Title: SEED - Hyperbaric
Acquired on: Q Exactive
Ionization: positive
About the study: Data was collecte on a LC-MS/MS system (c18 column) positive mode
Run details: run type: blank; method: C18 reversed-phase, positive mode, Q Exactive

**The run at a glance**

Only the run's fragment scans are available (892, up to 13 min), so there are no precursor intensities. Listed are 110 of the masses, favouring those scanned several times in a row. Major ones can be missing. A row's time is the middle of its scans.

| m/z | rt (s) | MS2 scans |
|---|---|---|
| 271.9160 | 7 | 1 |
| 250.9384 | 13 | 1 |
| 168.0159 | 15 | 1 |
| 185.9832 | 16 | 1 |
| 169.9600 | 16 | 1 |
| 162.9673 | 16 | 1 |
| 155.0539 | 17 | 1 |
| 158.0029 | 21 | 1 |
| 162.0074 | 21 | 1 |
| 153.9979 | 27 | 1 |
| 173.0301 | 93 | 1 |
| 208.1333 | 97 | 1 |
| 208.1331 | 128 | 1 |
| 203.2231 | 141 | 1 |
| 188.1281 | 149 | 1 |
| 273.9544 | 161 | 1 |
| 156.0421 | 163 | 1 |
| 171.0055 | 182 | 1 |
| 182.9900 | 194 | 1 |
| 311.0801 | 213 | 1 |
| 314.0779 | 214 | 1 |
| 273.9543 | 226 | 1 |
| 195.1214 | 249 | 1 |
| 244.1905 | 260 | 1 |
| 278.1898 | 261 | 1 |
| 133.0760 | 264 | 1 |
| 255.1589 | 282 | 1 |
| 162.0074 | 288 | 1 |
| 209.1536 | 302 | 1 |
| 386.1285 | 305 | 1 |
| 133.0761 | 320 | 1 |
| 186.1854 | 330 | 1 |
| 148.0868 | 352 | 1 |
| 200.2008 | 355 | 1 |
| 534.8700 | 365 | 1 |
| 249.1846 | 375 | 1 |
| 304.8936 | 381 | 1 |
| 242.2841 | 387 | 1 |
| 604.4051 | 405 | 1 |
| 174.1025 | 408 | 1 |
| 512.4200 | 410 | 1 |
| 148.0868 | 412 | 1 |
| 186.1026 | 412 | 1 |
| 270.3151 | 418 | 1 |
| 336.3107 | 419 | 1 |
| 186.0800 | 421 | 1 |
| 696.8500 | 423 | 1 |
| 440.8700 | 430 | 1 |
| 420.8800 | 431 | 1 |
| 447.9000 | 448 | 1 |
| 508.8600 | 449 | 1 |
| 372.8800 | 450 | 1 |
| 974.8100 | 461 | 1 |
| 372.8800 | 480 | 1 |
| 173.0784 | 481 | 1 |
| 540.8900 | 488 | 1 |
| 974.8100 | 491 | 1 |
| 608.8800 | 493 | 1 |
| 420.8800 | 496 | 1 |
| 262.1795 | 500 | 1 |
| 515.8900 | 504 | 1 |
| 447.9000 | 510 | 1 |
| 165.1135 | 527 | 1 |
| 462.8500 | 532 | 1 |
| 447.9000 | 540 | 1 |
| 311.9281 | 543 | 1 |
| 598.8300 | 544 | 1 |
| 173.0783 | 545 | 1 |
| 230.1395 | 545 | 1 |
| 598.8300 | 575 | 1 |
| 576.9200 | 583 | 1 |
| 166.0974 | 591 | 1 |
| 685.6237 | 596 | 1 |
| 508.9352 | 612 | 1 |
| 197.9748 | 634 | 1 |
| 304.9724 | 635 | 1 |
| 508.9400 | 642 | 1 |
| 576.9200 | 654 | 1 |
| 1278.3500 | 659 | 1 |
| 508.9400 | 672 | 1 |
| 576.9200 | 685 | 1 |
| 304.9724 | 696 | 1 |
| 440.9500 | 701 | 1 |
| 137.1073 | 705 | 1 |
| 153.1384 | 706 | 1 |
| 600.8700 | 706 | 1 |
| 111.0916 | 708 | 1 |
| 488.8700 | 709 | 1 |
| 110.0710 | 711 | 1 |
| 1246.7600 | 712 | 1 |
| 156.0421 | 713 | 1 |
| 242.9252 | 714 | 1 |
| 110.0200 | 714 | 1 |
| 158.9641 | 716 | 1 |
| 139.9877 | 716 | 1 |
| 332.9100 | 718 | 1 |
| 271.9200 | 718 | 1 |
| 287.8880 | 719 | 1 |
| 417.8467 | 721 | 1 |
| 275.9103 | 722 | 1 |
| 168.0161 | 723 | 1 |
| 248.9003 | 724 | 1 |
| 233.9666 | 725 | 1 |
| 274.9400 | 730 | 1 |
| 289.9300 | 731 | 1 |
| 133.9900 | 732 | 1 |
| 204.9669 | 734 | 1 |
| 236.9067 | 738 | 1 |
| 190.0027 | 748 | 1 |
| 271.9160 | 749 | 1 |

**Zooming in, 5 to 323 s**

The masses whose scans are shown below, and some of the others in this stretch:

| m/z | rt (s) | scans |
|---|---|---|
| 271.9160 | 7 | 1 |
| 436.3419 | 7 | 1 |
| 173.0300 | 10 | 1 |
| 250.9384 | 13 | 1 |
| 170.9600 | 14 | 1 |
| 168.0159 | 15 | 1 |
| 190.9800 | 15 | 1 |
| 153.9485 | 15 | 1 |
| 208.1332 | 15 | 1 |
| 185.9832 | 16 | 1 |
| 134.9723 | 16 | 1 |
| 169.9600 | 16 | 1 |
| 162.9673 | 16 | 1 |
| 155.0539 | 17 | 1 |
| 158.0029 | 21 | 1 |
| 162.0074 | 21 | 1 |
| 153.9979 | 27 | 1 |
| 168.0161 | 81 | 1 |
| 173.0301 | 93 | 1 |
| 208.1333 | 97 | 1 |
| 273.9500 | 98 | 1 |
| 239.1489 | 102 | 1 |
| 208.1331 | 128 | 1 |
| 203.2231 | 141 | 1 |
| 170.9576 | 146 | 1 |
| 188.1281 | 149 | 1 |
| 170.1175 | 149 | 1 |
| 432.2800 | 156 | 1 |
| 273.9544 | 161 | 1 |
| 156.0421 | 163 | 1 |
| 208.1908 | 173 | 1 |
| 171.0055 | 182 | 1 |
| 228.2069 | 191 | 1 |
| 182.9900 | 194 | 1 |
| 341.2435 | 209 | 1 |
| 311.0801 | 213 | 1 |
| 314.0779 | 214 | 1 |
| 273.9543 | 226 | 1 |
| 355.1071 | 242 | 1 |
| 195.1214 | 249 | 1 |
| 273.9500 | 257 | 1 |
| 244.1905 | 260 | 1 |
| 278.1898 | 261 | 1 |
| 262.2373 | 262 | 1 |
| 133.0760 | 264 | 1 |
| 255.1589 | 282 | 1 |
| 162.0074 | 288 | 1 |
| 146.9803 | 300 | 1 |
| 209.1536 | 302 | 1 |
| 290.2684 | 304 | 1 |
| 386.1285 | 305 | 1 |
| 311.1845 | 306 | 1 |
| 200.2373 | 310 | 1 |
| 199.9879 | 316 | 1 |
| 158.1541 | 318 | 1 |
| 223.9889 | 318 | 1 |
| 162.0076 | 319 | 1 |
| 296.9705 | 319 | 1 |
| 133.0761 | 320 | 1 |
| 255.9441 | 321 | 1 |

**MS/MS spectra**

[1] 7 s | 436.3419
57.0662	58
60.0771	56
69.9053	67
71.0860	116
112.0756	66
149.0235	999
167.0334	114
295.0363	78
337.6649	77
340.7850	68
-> C26H46NO4+; most likely C26H42O4 as [M+NH4]+. No structure assigned. Confidence 0.90.
Annotated peaks: 167.0334 = C8H7O4+ | 149.0235 = C8H5O3+ | 71.0860 = C5H11+
Structure candidates for C26H42O4 [M+NH4]+, most likely first: Dinonyl phthalate, CCCCCCCCCOC(=O)c1ccccc1C(=O)OCCCCCCCCC 11% | Octyl decyl phthalate, CCCCCCCCCCOC(=O)c1ccccc1C(=O)OCCCCCCCC 5% | 1-O-heptyl 2-O-undecyl benzene-1,2-dicarboxylate, CCCCCCCCCCCOC(=O)c1ccccc1C(=O)OCCCCCCC 4% | bis(2-ethylheptyl) benzene-1,2-dicarboxylate, CCCCCC(CC)COC(=O)c1ccccc1C(=O)OCC(CC)CCCCC 3% | other 77%

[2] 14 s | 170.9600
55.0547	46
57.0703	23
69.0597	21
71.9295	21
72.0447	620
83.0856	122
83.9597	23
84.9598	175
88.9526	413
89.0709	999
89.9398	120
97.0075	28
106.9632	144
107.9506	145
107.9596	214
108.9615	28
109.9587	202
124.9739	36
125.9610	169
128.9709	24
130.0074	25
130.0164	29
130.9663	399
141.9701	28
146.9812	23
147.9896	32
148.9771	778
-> Mass differences fit C3H2O3 to 84.9598.

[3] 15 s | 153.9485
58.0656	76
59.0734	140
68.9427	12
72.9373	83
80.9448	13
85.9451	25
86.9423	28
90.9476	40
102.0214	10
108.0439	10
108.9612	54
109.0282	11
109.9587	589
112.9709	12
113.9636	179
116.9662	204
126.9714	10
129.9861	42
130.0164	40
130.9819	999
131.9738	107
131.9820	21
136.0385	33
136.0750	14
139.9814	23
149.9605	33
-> Likely inorganic or metal-containing ion. Confidence 0.80.

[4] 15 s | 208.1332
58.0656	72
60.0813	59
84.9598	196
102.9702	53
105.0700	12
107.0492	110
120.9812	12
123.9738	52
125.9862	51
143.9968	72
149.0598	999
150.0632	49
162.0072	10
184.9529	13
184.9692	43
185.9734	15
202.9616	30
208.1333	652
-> The ion is C12H18NO2+. Confidence 1.00.
Annotated peaks: 208.1333 = precursor | 149.0598 = C9H9O2+ (C3H9N lost) | 107.0492 = C7H7O+ | 60.0813 = C3H10N+ | 58.0656 = C3H8N+

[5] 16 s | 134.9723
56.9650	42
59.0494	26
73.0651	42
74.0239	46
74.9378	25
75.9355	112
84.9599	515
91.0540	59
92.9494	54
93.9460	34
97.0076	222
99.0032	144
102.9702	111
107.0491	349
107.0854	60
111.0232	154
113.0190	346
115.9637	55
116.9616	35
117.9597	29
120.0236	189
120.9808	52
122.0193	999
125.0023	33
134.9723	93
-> Likely inorganic or metal-containing ion. Confidence 0.80.

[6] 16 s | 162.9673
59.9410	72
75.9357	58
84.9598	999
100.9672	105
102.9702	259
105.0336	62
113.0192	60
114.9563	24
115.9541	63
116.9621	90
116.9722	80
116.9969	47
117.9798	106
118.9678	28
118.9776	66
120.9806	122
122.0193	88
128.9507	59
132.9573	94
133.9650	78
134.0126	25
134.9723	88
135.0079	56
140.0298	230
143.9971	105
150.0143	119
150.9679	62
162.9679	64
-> Likely inorganic or metal-containing ion. Confidence 0.80.

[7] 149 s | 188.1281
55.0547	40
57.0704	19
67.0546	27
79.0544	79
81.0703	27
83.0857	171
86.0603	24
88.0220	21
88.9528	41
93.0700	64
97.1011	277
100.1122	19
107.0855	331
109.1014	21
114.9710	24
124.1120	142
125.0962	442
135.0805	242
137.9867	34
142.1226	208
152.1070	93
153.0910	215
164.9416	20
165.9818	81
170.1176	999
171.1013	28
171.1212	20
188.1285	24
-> [M+H]+ of C9H17NO3; best candidate, uncertain: 9-amino-9-oxononanoic acid, NC(=O)CCCCCCCC(=O)O. Confidence 0.53. Class: Fatty Acyls.
Annotated peaks: 188.1285 = precursor | 170.1176 = C9H16NO2+ (H2O lost) | 153.0910 = C9H13O2+ (H2O + NH3 lost) | 152.1070 = C9H14NO+ (2 H2O lost) | 142.1226 = C8H16NO+ (CH2O2 lost) | 135.0805 = C9H11O+ (2 H2O + NH3 lost) | 125.0962 = C8H13O+ (CH5NO2 lost) | 124.1120 = C8H14N+ (CH2O2 + H2O lost) | 107.0855 = C8H11+ | 97.1011 = C7H13+ (C2H5NO3 lost) | 93.0700 = C7H9+ | 83.0857 = C6H11+ | 79.0544 = C6H7+ | 55.0547 = C4H7+
Structure candidates for C9H17NO3 [M+H]+, most likely first: 9-amino-9-oxononanoic acid, NC(=O)CCCCCCCC(=O)O 53% | 8-amino-7-oxononanoic acid, CC(N)C(=O)CCCCCC(=O)O 7% | 8-amino-2-methyl-8-oxooctanoic acid, CC(CCCCCC(N)=O)C(=O)O 5% | other 35%

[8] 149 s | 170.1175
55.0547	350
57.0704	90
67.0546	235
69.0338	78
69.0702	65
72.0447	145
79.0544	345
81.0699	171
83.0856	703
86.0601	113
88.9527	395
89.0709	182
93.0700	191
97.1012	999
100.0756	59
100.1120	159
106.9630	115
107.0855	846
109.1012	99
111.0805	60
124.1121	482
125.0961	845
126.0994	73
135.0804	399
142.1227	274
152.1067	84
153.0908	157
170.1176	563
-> Comes out with scan 7, and together they fit one molecule, C9H17NO3, as [M+H]+ there and [M+H-H2O]+ here. That would make the ion C9H16NO2+.
Annotated peaks: 170.1176 = precursor | 153.0908 = C9H13O2+ (NH3 lost) | 152.1067 = C9H14NO+ (H2O lost) | 135.0804 = C9H11O+ (H2O + NH3 lost) | 125.0961 = C8H13O+ (CH3NO lost) | 124.1121 = C8H14N+ (CH2O2 lost) | 111.0805 = C7H11O+ (C2H5NO lost) | 107.0855 = C8H11+ (CH5NO2 lost) | 100.1120 = C6H14N+ (C3H2O2 lost) | 97.1012 = C7H13+ (C2H3NO2 lost) | 93.0700 = C7H9+ (C2H7NO2 lost) | 83.0856 = C6H11+ (C3H5NO2 lost) | 81.0699 = C6H9+ (C3H7NO2 lost) | 79.0544 = C6H7+ (C3H9NO2 lost) | 72.0447 = C3H6NO+ (C6H10O lost) | 69.0702 = C5H9+ | 69.0338 = C4H5O+ | 67.0546 = C5H7+ | 55.0547 = C4H7+

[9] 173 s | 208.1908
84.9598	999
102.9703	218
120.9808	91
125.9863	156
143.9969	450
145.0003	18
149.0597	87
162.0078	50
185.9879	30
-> Best ion formula, uncertain: C10H26NO3+. This spectrum alone may not be enough to confirm it. Some main peaks are unassigned, so the spectrum may be mixed.

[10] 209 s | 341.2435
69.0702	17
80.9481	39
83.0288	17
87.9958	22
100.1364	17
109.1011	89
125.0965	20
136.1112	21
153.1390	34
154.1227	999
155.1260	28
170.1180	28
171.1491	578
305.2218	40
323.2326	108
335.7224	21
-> C18H33N2O4+; most likely C18H32N2O4 as [M+H]+. No structure assigned. Confidence 0.87.
Annotated peaks: 323.2326 = C18H31N2O3+ (H2O lost) | 305.2218 = C18H29N2O2+ (2 H2O lost) | 171.1491 = C9H19N2O+ | 154.1227 = C9H16NO+ | 109.1011 = C8H13+

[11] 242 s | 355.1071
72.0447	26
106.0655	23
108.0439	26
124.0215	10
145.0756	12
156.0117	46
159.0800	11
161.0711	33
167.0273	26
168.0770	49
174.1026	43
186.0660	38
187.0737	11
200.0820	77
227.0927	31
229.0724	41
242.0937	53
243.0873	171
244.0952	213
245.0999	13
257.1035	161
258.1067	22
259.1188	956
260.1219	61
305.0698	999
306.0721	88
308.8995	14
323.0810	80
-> C14H19N4O5S+; most likely C14H18N4O5S as [M+H]+. No structure assigned. Confidence 0.97.
Annotated peaks: 323.0810 = C13H15N4O4S+ (CH4O lost) | 305.0698 = C13H13N4O3S+ | 259.1188 = C13H15N4O2+ (CH4O3S lost) | 257.1035 = C13H13N4O2+ | 244.0952 = C12H12N4O2+• | 243.0873 = C12H11N4O2+ | 229.0724 = C11H9N4O2+ | 200.0820 = C11H10N3O+ | 174.1026 = C10H12N3+ | 168.0770 = C7H10N3O2+ | 156.0117 = C6H6NO2S+

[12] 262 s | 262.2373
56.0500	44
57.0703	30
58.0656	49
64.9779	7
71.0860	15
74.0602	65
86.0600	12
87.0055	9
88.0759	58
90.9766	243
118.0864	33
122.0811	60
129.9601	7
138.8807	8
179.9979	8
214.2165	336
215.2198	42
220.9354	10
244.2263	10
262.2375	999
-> The ion is C14H32NO3+. Confidence 0.94. Class: Organonitrogen compounds.
Annotated peaks: 262.2375 = precursor | 214.2165 = C13H28NO+ (CH4O2 lost) | 122.0811 = C4H12NO3+ | 118.0864 = C5H12NO2+ | 88.0759 = C4H10NO+ | 74.0602 = C3H8NO+ | 71.0860 = C5H11+ | 58.0656 = C3H8N+ | 57.0703 = C4H9+ | 56.0500 = C3H6N+
Structure candidates for C14H32NO3 [M]+, most likely first: CCCCCCCCCC[N+](O)(CCO)CCO (in silico) 15% | other 85%

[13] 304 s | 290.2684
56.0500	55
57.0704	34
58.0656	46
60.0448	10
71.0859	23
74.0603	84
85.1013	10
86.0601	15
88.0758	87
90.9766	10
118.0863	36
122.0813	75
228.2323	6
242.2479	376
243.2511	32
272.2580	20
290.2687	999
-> C16H36NO3+; most likely C16H35NO3 as [M+H]+. No structure assigned. Confidence 0.90. Class: Organonitrogen compounds.
Annotated peaks: 290.2687 = precursor | 272.2580 = C16H34NO2+ (H2O lost) | 242.2479 = C15H32NO+ (CH4O2 lost) | 122.0813 = C4H12NO3+ | 118.0863 = C5H12NO2+ | 88.0758 = C4H10NO+ | 86.0601 = C4H8NO+ | 74.0603 = C3H8NO+ | 71.0859 = C5H11+ | 58.0656 = C3H8N+ | 57.0704 = C4H9+ | 56.0500 = C3H6N+
Structure candidates for C16H35NO3 [M+H]+, most likely first: N,N-bis(2-hydroxyethyl)dodecan-1-amine oxide, CCCCCCCCCCCC[N+]([O-])(CCO)CCO 49% | other 51%

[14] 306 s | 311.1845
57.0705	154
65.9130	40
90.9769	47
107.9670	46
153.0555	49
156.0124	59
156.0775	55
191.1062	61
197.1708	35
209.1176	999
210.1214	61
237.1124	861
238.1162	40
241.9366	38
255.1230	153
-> C17H27O5+; most likely C17H26O5 as [M+H]+. No structure assigned. Confidence 0.81.
Annotated peaks: 255.1230 = C13H19O5+ (C4H8 lost) | 237.1124 = C13H17O4+ (C4H10O lost) | 209.1176 = C12H17O3+ | 191.1062 = C12H15O2+ | 153.0555 = C8H9O3+ | 57.0705 = C4H9+

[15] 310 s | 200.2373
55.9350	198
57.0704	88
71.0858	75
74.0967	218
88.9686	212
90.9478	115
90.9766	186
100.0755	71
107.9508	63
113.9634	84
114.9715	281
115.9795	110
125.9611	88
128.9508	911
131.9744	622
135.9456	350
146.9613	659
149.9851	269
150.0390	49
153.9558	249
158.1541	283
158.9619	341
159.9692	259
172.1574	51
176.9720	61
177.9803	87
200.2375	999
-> Best ion formula, uncertain: C13H30N+. Some main peaks are unassigned, so the spectrum may be mixed.

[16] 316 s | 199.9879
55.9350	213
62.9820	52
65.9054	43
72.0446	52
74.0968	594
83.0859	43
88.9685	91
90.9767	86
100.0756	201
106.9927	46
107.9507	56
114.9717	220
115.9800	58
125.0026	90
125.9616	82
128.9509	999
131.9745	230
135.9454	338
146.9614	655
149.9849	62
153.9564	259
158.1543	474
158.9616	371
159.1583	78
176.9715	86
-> Likely inorganic or metal-containing ion. Confidence 0.80.

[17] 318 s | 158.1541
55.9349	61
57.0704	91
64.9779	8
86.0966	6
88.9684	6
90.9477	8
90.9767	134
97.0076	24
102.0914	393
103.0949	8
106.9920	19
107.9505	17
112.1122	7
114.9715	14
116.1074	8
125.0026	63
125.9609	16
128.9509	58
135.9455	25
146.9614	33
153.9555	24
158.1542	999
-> C9H20NO+; most likely C9H19NO as [M+H]+. No structure assigned. Confidence 0.89.
Annotated peaks: 158.1542 = precursor | 102.0914 = C5H12NO+ (C4H8 lost) | 57.0704 = C4H9+
Structure candidates for C9H19NO [M+H]+, most likely first: 3-methyl-N-(2-methylpropyl)butanamide, CC(C)CNC(=O)CC(C)C 6% | N-(2-methylpropyl)pentanamide, CCCCC(=O)NCC(C)C 6% | N,N-dibutylformamide, CCCCN(C=O)CCCC 5% | other 83%

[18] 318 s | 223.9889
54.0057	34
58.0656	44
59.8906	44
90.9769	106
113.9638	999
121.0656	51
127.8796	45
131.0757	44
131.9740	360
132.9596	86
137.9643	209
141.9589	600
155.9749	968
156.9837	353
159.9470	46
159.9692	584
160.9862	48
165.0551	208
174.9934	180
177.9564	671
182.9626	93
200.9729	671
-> Likely inorganic or metal-containing ion. Confidence 0.80.

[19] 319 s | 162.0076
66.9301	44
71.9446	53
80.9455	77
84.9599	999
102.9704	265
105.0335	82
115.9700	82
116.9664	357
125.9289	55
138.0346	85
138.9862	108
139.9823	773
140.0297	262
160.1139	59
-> Likely inorganic or metal-containing ion. Confidence 0.80.

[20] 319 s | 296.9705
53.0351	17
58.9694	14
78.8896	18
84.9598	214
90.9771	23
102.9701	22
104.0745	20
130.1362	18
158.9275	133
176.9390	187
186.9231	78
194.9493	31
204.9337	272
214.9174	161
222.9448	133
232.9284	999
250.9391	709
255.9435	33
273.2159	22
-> Likely inorganic or metal-containing ion. Confidence 0.80.

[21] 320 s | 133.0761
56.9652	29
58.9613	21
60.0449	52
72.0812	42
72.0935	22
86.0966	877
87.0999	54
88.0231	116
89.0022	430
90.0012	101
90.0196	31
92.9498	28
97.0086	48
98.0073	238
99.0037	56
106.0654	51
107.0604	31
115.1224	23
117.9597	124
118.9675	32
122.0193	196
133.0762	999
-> Not annotated.

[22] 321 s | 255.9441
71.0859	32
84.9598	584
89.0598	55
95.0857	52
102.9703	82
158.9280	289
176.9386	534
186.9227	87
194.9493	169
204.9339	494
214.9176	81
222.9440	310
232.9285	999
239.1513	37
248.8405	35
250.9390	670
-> Likely inorganic or metal-containing ion. Confidence 0.80.

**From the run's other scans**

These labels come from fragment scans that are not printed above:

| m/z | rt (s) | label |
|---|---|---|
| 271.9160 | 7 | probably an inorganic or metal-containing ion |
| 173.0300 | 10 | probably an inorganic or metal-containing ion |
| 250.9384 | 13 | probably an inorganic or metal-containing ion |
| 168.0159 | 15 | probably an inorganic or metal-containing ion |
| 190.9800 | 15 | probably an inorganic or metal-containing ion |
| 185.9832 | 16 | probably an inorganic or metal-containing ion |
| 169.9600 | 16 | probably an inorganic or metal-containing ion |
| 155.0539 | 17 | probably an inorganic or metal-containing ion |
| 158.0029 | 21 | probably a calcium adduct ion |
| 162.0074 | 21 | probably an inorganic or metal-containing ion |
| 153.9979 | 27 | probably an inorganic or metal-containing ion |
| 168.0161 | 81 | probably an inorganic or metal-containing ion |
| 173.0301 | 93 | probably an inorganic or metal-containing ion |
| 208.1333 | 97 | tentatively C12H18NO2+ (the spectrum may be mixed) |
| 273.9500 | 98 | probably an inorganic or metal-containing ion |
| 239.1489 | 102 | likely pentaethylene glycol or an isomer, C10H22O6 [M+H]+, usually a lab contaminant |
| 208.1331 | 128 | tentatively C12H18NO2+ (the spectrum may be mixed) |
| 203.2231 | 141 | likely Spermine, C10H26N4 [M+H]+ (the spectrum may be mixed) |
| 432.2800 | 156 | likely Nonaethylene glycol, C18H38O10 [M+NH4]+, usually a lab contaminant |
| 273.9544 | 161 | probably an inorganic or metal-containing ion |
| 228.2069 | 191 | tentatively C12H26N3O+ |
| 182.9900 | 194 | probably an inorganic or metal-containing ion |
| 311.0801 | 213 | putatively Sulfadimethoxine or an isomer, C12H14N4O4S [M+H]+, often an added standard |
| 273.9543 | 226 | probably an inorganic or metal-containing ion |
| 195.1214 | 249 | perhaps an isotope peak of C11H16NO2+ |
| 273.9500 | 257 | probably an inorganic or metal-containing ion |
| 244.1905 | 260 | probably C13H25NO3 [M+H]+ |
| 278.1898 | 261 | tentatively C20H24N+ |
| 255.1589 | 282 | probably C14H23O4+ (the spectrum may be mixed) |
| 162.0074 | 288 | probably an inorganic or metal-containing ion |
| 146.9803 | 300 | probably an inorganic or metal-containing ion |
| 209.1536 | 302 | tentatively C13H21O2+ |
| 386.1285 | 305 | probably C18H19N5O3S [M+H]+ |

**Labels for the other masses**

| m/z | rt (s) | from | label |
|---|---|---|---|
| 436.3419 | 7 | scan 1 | probably C26H42O4 [M+NH4]+ |
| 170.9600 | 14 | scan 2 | unassigned |
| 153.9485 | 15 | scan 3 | probably an inorganic or metal-containing ion |
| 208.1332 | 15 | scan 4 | C12H18NO2+ |
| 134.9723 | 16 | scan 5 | probably an inorganic or metal-containing ion |
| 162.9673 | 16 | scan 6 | probably an inorganic or metal-containing ion |
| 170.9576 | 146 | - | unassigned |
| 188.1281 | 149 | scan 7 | tentatively 9-amino-9-oxononanoic acid, C9H17NO3 [M+H]+ |
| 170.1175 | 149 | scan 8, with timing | probably [M+H-H2O]+ of the molecule that gives 188.1281 (tentatively 9-amino-9-oxononanoic acid) |
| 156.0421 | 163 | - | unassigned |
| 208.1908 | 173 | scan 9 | tentatively C10H26NO3+ (the spectrum may be mixed) |
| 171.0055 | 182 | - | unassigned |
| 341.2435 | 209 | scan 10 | probably C18H32N2O4 [M+H]+ |
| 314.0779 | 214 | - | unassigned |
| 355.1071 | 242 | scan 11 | probably C14H18N4O5S [M+H]+ |
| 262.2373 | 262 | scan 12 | C14H32NO3+ |
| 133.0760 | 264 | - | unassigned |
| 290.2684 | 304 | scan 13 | probably C16H35NO3 [M+H]+ |
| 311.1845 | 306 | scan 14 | probably C17H26O5 [M+H]+ |
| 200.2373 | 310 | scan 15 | tentatively C13H30N+ (the spectrum may be mixed) |
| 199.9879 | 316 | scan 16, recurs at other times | probably an inorganic or metal-containing ion (perhaps background, or a peak's tail) |
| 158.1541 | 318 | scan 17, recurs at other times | probably C9H19NO [M+H]+ (perhaps background, or a peak's tail) |
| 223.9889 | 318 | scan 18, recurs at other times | probably an inorganic or metal-containing ion (perhaps background, or a peak's tail) |
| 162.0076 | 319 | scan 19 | probably an inorganic or metal-containing ion |
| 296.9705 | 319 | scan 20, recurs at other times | probably an inorganic or metal-containing ion (perhaps background, or a peak's tail) |
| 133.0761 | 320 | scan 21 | unassigned |
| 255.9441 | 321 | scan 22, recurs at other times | probably an inorganic or metal-containing ion (perhaps background, or a peak's tail) |

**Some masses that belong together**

- At 149 s, 2 masses probably come from one molecule, tentatively 9-amino-9-oxononanoic acid (C9H17NO3): 188.1281 [M+H]+ and 170.1175 [M+H-H2O]+.